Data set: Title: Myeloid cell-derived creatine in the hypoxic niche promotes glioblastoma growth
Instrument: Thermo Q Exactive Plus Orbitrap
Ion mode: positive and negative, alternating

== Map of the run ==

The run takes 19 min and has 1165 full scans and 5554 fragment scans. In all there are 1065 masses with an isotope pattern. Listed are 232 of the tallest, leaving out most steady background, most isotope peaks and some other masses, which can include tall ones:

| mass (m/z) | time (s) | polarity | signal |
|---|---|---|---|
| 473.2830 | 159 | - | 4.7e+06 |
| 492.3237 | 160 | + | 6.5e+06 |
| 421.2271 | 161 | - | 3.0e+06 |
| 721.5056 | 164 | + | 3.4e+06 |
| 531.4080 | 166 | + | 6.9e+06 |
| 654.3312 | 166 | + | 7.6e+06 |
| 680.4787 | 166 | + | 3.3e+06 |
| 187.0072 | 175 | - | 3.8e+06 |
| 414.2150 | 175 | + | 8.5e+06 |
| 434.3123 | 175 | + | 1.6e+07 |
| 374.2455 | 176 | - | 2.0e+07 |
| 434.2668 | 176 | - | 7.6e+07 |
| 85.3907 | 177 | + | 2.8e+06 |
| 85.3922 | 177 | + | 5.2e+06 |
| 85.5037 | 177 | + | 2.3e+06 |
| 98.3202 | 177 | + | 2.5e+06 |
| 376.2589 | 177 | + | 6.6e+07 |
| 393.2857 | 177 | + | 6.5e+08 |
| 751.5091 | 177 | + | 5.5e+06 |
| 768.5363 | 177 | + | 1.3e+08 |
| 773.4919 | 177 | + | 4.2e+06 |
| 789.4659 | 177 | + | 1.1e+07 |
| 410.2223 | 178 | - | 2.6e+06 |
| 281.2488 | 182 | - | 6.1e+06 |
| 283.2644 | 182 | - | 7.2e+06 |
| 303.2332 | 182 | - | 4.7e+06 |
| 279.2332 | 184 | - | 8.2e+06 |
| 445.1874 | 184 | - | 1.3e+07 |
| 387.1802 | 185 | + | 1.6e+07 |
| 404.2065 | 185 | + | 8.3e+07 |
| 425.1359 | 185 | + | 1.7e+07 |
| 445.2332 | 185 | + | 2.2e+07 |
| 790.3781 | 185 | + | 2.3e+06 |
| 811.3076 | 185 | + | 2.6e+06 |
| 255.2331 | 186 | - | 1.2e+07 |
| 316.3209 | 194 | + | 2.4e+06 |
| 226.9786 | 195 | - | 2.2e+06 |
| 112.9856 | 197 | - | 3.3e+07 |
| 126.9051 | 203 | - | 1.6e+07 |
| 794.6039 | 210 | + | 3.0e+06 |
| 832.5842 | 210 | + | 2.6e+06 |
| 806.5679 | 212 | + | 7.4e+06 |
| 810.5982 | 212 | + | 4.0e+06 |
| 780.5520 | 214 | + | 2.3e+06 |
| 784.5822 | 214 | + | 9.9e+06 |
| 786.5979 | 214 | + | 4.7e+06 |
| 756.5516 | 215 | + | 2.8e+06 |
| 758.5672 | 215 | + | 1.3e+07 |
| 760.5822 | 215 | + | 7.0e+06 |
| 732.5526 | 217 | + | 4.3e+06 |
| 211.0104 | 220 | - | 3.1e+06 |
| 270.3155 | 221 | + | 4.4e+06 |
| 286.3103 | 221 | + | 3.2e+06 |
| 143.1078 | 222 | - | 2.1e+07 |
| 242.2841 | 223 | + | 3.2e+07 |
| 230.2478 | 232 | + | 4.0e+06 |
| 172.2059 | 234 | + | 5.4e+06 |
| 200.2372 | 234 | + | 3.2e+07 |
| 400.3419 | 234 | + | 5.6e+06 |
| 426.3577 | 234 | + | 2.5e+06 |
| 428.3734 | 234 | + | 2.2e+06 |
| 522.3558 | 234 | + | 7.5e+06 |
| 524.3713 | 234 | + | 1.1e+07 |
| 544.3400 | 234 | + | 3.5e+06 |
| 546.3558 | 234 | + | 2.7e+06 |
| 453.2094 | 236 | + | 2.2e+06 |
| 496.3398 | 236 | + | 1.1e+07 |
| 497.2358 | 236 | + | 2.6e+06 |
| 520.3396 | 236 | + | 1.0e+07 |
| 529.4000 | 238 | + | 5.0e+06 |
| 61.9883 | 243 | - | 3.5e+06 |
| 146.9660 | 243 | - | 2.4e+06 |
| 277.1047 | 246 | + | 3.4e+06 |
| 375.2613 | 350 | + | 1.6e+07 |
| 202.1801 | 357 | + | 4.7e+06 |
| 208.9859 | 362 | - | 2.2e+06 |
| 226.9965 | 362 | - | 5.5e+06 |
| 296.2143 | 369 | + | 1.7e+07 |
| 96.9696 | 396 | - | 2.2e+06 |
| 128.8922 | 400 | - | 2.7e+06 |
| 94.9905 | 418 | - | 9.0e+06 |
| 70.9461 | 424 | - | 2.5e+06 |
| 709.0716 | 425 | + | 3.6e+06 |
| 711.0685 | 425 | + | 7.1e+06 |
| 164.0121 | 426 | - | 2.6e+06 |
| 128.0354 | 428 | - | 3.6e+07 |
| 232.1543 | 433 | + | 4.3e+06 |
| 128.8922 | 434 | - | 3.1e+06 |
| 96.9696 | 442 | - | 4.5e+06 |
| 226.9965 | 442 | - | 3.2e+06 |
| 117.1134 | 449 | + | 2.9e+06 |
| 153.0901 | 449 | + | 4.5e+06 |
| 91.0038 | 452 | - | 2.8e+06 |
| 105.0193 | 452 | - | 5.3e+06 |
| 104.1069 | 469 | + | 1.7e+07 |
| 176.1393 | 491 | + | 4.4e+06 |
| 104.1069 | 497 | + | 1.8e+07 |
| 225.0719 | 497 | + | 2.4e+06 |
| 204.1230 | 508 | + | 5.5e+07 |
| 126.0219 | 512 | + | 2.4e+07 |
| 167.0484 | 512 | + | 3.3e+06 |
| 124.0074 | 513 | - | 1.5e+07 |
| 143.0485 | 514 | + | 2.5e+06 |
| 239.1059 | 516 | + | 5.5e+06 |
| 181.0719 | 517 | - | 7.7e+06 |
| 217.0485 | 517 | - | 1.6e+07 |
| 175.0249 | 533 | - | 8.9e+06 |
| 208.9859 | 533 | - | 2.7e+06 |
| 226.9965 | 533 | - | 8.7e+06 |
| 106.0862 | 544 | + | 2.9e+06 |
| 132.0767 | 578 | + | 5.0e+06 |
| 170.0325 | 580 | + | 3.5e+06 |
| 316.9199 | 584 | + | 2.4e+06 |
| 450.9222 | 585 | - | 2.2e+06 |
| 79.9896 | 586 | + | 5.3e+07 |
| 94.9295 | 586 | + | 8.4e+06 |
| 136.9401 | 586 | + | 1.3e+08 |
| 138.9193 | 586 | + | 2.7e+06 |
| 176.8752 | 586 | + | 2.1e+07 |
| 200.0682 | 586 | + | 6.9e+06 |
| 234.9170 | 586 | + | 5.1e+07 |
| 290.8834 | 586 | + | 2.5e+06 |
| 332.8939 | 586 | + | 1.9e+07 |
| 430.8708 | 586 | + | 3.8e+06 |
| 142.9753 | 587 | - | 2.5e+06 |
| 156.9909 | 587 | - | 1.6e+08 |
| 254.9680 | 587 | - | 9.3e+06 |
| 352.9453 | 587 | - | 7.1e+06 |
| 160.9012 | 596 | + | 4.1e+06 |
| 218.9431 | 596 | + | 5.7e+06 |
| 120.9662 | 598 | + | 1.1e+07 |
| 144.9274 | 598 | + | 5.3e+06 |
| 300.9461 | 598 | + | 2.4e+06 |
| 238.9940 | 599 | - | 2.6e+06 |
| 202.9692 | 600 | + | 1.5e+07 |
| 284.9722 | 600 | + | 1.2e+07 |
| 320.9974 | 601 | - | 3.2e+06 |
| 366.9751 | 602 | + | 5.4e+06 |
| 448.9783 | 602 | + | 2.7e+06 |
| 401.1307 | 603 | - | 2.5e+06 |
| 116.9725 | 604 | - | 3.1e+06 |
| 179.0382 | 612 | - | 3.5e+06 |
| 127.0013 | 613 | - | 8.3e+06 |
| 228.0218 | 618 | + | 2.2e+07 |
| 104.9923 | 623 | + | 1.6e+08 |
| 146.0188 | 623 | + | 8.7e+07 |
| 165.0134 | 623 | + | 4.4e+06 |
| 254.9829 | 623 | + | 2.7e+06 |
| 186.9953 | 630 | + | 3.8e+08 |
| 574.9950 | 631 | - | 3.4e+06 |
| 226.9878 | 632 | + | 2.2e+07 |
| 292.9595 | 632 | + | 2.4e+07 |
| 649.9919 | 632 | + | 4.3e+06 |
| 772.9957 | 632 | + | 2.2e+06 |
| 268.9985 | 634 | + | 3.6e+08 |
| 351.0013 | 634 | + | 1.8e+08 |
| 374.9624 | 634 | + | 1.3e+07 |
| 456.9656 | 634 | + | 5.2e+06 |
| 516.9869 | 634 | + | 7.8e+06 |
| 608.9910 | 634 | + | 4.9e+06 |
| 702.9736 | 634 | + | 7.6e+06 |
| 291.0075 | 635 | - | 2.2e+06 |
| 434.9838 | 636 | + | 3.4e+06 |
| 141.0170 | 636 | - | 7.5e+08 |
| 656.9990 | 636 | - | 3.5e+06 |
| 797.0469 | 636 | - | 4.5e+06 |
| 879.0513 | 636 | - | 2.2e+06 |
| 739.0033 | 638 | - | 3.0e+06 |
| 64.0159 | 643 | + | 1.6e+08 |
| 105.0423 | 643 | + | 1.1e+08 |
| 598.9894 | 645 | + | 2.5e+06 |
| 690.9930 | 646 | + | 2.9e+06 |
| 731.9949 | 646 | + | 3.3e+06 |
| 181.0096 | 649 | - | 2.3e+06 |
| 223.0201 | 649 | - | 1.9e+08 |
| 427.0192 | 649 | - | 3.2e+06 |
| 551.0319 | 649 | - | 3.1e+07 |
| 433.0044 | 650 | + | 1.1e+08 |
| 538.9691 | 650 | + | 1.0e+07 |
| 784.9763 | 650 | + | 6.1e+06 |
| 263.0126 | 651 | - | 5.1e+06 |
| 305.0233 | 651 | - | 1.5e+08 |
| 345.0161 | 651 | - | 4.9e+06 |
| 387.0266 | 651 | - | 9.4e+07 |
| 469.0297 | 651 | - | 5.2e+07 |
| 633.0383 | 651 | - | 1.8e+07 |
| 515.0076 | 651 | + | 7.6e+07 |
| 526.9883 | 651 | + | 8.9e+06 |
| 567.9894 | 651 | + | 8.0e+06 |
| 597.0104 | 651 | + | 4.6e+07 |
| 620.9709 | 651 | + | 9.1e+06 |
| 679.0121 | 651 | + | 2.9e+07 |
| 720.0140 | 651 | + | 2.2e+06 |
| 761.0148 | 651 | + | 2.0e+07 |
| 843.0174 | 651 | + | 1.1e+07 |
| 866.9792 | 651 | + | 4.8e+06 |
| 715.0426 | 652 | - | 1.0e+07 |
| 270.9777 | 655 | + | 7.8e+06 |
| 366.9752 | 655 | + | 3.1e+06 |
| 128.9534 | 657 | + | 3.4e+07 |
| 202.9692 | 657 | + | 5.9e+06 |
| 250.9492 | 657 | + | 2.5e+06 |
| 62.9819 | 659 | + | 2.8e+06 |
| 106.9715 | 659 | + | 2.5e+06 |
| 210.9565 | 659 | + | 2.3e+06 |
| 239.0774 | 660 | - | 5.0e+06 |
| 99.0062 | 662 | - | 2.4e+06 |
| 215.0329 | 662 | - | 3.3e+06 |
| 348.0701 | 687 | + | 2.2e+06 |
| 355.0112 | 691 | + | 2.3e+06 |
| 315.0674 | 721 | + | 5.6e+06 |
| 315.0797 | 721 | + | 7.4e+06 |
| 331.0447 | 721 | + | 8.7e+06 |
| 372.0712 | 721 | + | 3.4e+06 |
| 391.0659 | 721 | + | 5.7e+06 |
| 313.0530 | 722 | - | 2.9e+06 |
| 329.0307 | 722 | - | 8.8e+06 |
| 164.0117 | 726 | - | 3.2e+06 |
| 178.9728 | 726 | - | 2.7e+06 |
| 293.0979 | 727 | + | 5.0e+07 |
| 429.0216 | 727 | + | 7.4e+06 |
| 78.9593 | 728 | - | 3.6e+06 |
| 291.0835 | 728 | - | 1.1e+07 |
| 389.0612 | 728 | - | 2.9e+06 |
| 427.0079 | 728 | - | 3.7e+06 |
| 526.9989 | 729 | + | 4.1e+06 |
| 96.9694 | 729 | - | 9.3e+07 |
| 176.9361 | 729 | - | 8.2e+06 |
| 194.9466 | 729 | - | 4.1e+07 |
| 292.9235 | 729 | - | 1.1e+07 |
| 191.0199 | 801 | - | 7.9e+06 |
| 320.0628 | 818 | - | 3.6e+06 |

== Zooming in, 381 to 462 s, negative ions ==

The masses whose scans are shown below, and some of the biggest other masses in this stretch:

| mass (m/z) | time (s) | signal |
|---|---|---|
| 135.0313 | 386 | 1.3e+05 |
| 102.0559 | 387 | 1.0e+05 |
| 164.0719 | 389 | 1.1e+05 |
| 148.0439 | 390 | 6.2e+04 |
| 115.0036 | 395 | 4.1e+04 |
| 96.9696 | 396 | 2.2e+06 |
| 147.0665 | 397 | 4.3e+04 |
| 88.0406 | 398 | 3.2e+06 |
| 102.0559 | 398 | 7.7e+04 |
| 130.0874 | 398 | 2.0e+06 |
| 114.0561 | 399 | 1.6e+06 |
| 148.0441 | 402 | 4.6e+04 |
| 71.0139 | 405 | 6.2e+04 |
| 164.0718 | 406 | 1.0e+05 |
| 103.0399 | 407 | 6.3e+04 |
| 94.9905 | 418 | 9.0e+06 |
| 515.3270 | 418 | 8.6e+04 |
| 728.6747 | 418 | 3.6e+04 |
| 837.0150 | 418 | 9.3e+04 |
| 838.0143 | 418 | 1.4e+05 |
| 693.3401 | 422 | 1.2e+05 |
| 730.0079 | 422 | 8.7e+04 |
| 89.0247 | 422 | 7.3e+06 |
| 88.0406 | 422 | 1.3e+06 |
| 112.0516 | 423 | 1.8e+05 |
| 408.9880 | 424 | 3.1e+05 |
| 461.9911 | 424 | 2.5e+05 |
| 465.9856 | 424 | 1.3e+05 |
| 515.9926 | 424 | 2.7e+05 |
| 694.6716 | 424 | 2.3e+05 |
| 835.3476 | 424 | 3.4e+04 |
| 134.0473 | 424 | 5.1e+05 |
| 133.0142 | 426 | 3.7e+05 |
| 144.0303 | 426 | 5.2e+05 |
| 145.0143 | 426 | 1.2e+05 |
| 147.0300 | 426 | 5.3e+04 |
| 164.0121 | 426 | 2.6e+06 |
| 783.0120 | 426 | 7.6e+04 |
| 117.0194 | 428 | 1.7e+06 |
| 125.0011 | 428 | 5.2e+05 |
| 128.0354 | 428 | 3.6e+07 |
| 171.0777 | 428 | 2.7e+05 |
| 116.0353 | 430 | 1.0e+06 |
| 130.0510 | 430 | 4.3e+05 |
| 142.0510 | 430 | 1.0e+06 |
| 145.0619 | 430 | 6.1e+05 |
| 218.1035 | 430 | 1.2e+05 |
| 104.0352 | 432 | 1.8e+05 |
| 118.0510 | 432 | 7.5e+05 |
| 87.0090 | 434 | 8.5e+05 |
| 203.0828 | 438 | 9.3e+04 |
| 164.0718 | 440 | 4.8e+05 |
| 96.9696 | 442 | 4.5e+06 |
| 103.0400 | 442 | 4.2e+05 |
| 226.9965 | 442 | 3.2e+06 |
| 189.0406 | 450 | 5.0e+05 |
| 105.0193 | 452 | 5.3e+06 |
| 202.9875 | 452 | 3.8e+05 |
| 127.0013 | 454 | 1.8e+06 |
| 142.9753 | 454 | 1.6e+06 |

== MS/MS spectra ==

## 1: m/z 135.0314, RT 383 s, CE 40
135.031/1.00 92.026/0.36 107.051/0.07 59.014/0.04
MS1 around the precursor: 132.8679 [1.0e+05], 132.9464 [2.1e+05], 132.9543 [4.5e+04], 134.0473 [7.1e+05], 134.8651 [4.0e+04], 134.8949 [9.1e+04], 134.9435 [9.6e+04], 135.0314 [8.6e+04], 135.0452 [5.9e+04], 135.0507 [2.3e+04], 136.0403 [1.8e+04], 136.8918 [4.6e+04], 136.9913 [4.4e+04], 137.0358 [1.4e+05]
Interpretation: Ion formula C5H3N4O-; adduct and structure open. Confidence 1.00.
Peak assignments:
- 135.031: precursor
- 92.026: C4H2N3-

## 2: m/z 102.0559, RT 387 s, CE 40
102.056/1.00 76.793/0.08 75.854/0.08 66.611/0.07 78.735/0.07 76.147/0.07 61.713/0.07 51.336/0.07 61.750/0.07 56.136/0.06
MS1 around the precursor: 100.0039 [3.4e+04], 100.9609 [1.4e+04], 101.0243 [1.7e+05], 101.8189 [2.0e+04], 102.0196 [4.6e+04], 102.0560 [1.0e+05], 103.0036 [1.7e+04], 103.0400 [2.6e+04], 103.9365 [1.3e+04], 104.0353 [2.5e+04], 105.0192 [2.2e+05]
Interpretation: Ion formula C4H8NO2-; adduct and structure open. This scan alone may not settle the call.

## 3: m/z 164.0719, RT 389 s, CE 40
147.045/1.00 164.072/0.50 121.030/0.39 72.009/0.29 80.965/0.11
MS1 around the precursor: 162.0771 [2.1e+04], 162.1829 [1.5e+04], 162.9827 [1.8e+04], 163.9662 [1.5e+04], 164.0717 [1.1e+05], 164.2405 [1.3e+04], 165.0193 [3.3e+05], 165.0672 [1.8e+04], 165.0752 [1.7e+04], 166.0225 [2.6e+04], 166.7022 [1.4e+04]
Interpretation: Likely Phenylalanine, NC(Cc1ccccc1)C(=O)O or a close isomer (C9H11NO2, [M-H]-). Confidence 0.88.
Chance of each structure for C9H11NO2 [M-H]-:
- Phenylalanine, NC(Cc1ccccc1)C(=O)O: 0.47
- none of these: 0.53
Peak assignments:
- 164.072: precursor
- 147.045: C9H7O2-
- 121.030: C7H5O2-
- 72.009: C2H2NO2-

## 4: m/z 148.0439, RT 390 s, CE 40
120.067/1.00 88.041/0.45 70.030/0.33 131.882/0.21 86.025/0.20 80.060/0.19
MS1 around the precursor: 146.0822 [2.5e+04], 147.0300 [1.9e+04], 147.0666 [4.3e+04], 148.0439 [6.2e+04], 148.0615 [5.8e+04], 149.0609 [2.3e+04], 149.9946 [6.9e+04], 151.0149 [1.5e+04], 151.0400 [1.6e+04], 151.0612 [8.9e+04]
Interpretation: Ion formula C5H10NO2S-; adduct and structure open.

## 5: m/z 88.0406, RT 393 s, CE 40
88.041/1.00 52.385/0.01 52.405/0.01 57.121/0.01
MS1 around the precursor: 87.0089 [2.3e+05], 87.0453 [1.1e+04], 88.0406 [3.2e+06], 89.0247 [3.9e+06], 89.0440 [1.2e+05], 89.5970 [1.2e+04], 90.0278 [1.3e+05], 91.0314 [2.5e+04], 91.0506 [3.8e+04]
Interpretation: Best ion formula, uncertain: C3H6NO2-. Possibly formed in the source.

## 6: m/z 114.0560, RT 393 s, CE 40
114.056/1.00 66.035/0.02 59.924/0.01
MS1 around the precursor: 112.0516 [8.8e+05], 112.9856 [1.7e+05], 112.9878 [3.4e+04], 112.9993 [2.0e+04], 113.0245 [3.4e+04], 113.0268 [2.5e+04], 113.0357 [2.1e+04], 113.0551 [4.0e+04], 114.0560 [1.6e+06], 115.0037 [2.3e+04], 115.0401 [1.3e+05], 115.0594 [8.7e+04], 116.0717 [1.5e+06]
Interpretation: C5H8NO2-; most likely C5H9NO2 as [M-H]-. No structure assigned. This scan alone may not settle the call. Confidence 0.84.
Chance of each structure for C5H9NO2 [M-H]-:
- N-Methyldiacetamide, CC(=O)N(C)C(C)=O: 0.12
- 2-(prop-1-en-2-ylamino)acetic acid, C=C(C)NCC(=O)O: 0.08
- N-hydroxy-N-prop-1-en-2-ylacetamide, C=C(C)N(O)C(C)=O: 0.03
- N-(2-oxopropyl)acetamide, CC(=O)CNC(C)=O: 0.03
- none of these: 0.74
Peak assignments:
- 114.056: precursor
- 66.035: C4H4N-

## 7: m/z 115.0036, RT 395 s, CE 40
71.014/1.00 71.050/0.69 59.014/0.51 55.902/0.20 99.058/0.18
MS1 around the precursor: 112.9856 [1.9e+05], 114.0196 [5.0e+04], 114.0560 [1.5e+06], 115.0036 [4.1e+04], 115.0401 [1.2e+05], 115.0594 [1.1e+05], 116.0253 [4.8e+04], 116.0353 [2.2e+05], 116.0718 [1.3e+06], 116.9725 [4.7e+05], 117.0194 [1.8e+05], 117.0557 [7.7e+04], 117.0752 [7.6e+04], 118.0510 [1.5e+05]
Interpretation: [M-H]- of C4H4O4; a weak lead is Fumaric acid, O=C(O)C=CC(=O)O or something close to it. Confidence 0.65. The spectrum may be mixed.
Chance of each structure for C4H4O4 [M-H]-:
- Fumaric acid, O=C(O)C=CC(=O)O: 0.33
- none of these: 0.67
Peak assignments:
- 71.014: C3H3O2-
- 59.014: C2H3O2-

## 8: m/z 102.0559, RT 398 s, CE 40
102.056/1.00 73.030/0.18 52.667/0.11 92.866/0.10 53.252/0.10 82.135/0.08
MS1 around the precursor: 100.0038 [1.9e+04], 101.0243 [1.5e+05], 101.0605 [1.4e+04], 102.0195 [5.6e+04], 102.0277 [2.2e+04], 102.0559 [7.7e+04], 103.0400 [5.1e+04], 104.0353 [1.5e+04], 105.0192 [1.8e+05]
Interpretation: [M-H]- of C4H9NO2, probably 3-aminoisobutanoic acid, CC(CN)C(=O)O. The spectrum may be mixed.

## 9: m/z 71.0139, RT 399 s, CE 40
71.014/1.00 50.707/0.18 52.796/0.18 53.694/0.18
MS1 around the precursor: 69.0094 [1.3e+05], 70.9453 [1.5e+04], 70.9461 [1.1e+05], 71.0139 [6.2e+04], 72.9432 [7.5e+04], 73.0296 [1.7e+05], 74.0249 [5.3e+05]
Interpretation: Ion formula C3H3O2-; adduct and structure open. This scan alone may not settle the call. The spectrum may be mixed.

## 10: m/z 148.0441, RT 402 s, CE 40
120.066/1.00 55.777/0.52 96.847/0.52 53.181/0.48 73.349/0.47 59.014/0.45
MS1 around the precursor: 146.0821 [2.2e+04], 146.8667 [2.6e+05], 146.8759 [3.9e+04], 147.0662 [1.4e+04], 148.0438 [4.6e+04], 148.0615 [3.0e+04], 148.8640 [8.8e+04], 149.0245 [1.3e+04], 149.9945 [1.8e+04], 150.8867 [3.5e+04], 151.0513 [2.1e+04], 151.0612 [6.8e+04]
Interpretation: Best ion formula, uncertain: C5H10NO2S-. This scan alone may not settle the call. Much of the strong signal is not assigned to this ion.

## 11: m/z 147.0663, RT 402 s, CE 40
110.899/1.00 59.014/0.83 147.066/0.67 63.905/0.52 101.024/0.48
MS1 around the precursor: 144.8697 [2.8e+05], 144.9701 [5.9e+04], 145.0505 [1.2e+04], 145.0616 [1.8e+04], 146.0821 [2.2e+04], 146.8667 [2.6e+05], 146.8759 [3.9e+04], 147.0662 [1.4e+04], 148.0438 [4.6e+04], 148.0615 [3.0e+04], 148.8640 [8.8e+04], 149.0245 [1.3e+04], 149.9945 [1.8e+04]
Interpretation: C6H11O4-; most likely C6H12O4 as [M-H]-. No structure assigned. The spectrum may be mixed.

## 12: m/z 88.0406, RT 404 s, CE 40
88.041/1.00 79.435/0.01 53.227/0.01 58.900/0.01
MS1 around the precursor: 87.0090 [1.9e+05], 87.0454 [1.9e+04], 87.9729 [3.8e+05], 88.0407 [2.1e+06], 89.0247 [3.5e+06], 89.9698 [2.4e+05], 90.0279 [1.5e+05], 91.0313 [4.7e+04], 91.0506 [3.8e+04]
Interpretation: Best ion formula, uncertain: C3H6NO2-. Possibly formed in the source.

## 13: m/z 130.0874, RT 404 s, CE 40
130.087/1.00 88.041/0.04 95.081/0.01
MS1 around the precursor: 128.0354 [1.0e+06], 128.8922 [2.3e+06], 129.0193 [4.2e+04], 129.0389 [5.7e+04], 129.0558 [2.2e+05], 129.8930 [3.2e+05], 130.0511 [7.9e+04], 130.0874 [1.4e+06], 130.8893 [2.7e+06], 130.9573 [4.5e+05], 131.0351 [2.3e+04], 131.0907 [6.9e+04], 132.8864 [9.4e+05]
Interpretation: Ion formula C6H12NO2-; adduct and structure open. This scan alone may not settle the call. Confidence 0.95.
Peak assignments:
- 130.087: precursor
- 88.041: C3H6NO2-

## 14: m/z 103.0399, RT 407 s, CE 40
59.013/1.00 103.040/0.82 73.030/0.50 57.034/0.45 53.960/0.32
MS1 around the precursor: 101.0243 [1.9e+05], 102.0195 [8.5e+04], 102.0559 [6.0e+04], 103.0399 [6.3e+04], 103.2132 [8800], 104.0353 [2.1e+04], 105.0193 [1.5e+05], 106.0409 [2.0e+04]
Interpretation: Ion formula C4H7O3-; adduct and structure open. Confidence 1.00.
Peak assignments:
- 103.040: precursor
- 73.030: C3H5O2-
- 59.013: C2H3O2-
- 57.034: C3H5O-

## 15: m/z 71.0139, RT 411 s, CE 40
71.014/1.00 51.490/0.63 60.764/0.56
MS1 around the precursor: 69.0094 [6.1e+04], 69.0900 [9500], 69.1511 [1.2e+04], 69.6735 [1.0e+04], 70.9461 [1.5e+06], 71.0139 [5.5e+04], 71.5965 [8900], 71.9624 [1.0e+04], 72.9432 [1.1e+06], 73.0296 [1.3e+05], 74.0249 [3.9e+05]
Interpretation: Ion formula C3H3O2-; adduct and structure open. Possibly formed in the source. The spectrum may be mixed.

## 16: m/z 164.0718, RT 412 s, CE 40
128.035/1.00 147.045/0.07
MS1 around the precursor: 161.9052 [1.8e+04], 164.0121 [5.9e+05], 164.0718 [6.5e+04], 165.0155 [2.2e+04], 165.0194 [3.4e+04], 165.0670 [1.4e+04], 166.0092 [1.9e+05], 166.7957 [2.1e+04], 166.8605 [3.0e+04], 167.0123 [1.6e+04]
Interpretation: Ion formula C9H10NO2-; adduct and structure open. Much of the strong signal is not assigned to this ion. The spectrum may be mixed.

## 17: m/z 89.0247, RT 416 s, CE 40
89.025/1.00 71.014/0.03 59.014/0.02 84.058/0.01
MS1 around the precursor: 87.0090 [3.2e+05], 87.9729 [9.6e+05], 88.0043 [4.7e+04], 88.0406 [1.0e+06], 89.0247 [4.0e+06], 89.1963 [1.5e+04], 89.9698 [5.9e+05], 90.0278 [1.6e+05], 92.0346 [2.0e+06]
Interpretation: C3H5O3-; most likely C3H6O3 as [M-H]-. No structure assigned. Confidence 0.71.
Chance of each structure for C3H6O3 [M-H]-:
- 2-(hydroxymethyl)oxiran-2-ol, OCC1(O)CO1: 0.24
- 3-(hydroxymethyl)oxiran-2-ol, OCC1OC1O: 0.11
- Glyceraldehyde, O=CC(O)CO: 0.10
- none of these: 0.55
Peak assignments:
- 89.025: precursor
- 71.014: C3H3O2-
- 59.014: C2H3O2-

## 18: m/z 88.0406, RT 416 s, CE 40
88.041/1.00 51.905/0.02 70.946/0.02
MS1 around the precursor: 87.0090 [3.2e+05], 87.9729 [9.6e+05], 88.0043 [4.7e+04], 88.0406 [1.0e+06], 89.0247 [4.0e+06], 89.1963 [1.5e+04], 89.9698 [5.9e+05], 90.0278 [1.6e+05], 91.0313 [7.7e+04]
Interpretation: Ion formula C3H6NO2-; adduct and structure open. Possibly formed in the source. The spectrum may be mixed.

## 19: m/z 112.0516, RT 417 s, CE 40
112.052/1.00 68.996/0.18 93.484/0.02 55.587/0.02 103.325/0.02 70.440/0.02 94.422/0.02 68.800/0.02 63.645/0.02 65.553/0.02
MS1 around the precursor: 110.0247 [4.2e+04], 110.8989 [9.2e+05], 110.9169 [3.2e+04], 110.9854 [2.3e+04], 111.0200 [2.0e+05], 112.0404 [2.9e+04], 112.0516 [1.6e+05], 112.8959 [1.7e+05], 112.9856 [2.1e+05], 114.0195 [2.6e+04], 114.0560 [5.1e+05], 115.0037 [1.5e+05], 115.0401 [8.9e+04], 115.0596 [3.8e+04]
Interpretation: Best ion formula, uncertain: C4H6N3O-. This scan alone may not settle the call.

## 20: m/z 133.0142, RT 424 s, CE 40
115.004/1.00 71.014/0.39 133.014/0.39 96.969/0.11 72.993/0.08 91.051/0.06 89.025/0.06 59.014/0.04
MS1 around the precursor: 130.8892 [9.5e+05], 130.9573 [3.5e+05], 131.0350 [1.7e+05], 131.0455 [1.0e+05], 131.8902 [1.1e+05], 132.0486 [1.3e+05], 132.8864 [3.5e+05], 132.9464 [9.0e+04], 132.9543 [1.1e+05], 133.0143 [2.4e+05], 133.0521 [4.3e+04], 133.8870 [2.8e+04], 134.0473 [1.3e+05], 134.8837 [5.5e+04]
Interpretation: Ion formula C4H5O5-; adduct and structure open. Confidence 1.00.
Peak assignments:
- 133.014: precursor
- 115.004: C4H3O4-
- 89.025: C3H5O3-
- 72.993: C2HO3-
- 71.014: C3H3O2-
- 59.014: C2H3O2-

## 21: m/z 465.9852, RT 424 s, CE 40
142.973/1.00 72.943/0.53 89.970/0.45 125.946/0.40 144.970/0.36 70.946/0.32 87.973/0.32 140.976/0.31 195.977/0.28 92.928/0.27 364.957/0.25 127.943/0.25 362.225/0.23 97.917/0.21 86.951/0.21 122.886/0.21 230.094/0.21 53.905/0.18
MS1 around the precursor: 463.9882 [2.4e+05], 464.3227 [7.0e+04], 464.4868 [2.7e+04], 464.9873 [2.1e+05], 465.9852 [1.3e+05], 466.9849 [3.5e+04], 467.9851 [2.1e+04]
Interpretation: Reads as inorganic or metal-containing ion. Confidence 0.65.

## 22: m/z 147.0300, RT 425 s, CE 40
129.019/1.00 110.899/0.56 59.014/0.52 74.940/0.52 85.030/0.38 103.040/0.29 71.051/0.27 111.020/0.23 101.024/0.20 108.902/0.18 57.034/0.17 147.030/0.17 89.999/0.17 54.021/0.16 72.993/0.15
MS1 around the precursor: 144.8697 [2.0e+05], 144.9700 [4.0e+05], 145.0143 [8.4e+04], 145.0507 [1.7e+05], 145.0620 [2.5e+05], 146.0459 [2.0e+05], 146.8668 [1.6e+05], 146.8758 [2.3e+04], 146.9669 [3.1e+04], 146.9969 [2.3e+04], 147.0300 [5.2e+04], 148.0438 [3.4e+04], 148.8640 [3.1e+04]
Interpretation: Ion formula C5H7O5-; adduct and structure open. Confidence 1.00.
Peak assignments:
- 147.030: precursor
- 129.019: C5H5O4-
- 103.040: C4H7O3-
- 101.024: C4H5O3-
- 85.030: C4H5O2-
- 72.993: C2HO3-
- 59.014: C2H3O2-
- 57.034: C3H5O-

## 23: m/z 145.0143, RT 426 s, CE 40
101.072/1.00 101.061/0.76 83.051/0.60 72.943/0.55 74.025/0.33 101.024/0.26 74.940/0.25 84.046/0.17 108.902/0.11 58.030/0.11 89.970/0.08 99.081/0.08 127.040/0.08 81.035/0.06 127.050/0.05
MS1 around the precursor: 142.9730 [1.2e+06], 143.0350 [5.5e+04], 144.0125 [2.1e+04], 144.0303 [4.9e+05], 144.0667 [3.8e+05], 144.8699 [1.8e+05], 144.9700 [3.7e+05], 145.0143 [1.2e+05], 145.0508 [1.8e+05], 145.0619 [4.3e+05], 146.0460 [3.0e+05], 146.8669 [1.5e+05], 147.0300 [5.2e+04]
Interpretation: Ion formula C5H5O5-; adduct and structure open. Much of the strong signal is not assigned to this ion. The spectrum may be mixed.

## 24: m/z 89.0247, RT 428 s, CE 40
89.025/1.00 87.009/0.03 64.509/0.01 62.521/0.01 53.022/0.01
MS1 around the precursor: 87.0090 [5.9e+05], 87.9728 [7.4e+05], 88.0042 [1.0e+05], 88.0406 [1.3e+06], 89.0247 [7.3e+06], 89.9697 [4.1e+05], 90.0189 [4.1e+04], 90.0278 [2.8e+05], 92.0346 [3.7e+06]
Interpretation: Ion formula C3H5O3-; adduct and structure open. This scan alone may not settle the call.

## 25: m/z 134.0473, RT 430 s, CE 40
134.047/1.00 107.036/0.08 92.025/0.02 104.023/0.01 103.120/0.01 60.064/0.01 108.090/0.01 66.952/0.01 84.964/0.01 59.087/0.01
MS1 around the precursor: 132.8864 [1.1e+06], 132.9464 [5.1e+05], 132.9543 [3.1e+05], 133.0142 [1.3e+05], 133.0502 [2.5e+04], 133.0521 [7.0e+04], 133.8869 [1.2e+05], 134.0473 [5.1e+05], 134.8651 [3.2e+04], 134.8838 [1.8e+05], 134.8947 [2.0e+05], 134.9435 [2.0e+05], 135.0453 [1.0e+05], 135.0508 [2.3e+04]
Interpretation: Ion formula C5H4N5-; adduct and structure open. This scan alone may not settle the call. Confidence 0.98.
Peak assignments:
- 134.047: precursor
- 107.036: C4H3N4-
- 92.025: C4H2N3-

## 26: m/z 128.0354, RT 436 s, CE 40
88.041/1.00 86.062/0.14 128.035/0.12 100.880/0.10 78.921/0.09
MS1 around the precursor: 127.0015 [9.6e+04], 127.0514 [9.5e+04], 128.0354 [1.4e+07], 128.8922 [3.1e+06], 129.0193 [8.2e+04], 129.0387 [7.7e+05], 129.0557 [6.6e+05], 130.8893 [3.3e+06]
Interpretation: Ion formula C5H6NO3-; adduct and structure open. Confidence 0.92.
Chance of each structure for C5H7NO3 [M-H]-:
- Pyroglutamic acid, O=C1CCC(C(=O)O)N1: 0.27
- none of these: 0.73

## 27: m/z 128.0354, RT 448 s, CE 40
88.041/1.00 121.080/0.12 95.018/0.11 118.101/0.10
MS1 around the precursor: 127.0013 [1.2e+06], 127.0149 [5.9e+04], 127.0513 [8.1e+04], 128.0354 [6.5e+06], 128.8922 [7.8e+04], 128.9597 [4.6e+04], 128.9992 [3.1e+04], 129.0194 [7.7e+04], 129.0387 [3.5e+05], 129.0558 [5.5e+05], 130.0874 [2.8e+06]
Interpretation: Ion formula C5H6NO3-; adduct and structure open. Confidence 0.96.

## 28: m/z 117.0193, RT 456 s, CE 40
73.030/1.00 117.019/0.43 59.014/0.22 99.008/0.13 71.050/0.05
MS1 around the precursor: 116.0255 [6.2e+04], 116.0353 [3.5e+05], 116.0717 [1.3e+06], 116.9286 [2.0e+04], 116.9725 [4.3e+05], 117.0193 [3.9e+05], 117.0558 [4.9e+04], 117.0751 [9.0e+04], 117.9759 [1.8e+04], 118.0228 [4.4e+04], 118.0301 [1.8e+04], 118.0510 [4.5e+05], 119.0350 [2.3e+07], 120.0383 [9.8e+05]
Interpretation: Ion formula C4H5O4-; adduct and structure open. Confidence 1.00.
Peak assignments:
- 117.019: precursor
- 99.008: C4H3O3-
- 73.030: C3H5O2-
- 59.014: C2H3O2-

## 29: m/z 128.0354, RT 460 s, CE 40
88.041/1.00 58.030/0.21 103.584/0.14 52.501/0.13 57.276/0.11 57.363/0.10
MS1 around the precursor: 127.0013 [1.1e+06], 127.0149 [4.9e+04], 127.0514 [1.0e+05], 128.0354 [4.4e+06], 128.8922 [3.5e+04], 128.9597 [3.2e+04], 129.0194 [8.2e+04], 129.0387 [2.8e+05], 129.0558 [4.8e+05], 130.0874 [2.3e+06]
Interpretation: Ion formula C5H6NO3-; adduct and structure open. Confidence 0.94.
Peak assignments:
- 58.030: C2H4NO-

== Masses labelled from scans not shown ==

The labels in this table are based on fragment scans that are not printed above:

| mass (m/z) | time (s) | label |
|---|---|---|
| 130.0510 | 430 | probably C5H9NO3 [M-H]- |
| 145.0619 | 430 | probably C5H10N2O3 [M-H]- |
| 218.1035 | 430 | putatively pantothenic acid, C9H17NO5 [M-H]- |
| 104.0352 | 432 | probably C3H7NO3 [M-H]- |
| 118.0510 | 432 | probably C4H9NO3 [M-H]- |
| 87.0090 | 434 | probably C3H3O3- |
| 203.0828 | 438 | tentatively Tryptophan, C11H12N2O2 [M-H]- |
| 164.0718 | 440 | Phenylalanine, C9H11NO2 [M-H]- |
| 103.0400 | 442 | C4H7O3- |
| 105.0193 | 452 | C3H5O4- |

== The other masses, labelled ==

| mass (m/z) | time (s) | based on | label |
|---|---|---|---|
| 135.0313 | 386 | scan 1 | C5H3N4O- |
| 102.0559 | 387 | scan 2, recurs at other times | probably C4H8NO2- (perhaps background, or a peak's tail) |
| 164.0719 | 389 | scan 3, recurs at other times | likely Phenylalanine or an isomer, C9H11NO2 [M-H]- (perhaps background, or a peak's tail) |
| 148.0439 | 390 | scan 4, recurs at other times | probably C5H10NO2S- (perhaps background, or a peak's tail) |
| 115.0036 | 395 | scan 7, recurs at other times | tentatively Fumaric acid or an isomer, C4H4O4 [M-H]- (the spectrum may be mixed) (perhaps background, or a peak's tail) |
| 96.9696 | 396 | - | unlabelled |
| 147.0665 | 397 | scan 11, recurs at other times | probably C6H12O4 [M-H]- (the spectrum may be mixed) (perhaps background, or a peak's tail) |
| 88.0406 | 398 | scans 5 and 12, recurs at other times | tentatively C3H6NO2- (perhaps background, or a peak's tail) |
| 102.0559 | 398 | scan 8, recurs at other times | likely 3-aminoisobutanoic acid, C4H9NO2 [M-H]- (the spectrum may be mixed) (perhaps background, or a peak's tail) |
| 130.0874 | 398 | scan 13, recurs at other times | probably C6H12NO2- (perhaps background, or a peak's tail) |
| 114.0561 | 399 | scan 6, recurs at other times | probably C5H9NO2 [M-H]- (perhaps background, or a peak's tail) |
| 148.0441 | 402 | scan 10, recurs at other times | tentatively C5H10NO2S- (the spectrum may be mixed) (perhaps background, or a peak's tail) |
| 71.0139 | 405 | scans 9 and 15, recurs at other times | probably C3H3O2- (the spectrum may be mixed) (perhaps background, or a peak's tail) |
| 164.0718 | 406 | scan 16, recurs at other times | probably C9H10NO2- (the spectrum may be mixed) (perhaps background, or a peak's tail) |
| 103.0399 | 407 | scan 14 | C4H7O3- |
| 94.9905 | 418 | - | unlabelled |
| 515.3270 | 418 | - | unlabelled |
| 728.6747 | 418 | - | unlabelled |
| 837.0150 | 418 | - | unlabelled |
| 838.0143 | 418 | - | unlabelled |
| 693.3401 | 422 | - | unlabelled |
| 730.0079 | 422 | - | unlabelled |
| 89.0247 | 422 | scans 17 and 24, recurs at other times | probably C3H6O3 [M-H]- (perhaps background, or a peak's tail) |
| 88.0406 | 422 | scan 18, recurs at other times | probably C3H6NO2- (the spectrum may be mixed) (perhaps background, or a peak's tail) |
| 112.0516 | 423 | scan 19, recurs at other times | tentatively C4H6N3O- (perhaps background, or a peak's tail) |
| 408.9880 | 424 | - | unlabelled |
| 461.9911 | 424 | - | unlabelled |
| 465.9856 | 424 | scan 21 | probably an inorganic or metal-containing ion |
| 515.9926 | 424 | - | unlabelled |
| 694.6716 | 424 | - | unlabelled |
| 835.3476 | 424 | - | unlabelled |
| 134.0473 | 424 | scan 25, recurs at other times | probably C5H4N5- (perhaps background, or a peak's tail) |
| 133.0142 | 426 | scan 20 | C4H5O5- |
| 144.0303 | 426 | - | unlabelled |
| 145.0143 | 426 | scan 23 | probably C5H5O5- (the spectrum may be mixed) |
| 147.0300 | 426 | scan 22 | C5H7O5- |
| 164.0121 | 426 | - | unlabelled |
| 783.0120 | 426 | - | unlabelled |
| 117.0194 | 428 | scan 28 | C4H5O4- |
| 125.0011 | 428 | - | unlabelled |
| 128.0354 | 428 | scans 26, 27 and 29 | C5H6NO3- |
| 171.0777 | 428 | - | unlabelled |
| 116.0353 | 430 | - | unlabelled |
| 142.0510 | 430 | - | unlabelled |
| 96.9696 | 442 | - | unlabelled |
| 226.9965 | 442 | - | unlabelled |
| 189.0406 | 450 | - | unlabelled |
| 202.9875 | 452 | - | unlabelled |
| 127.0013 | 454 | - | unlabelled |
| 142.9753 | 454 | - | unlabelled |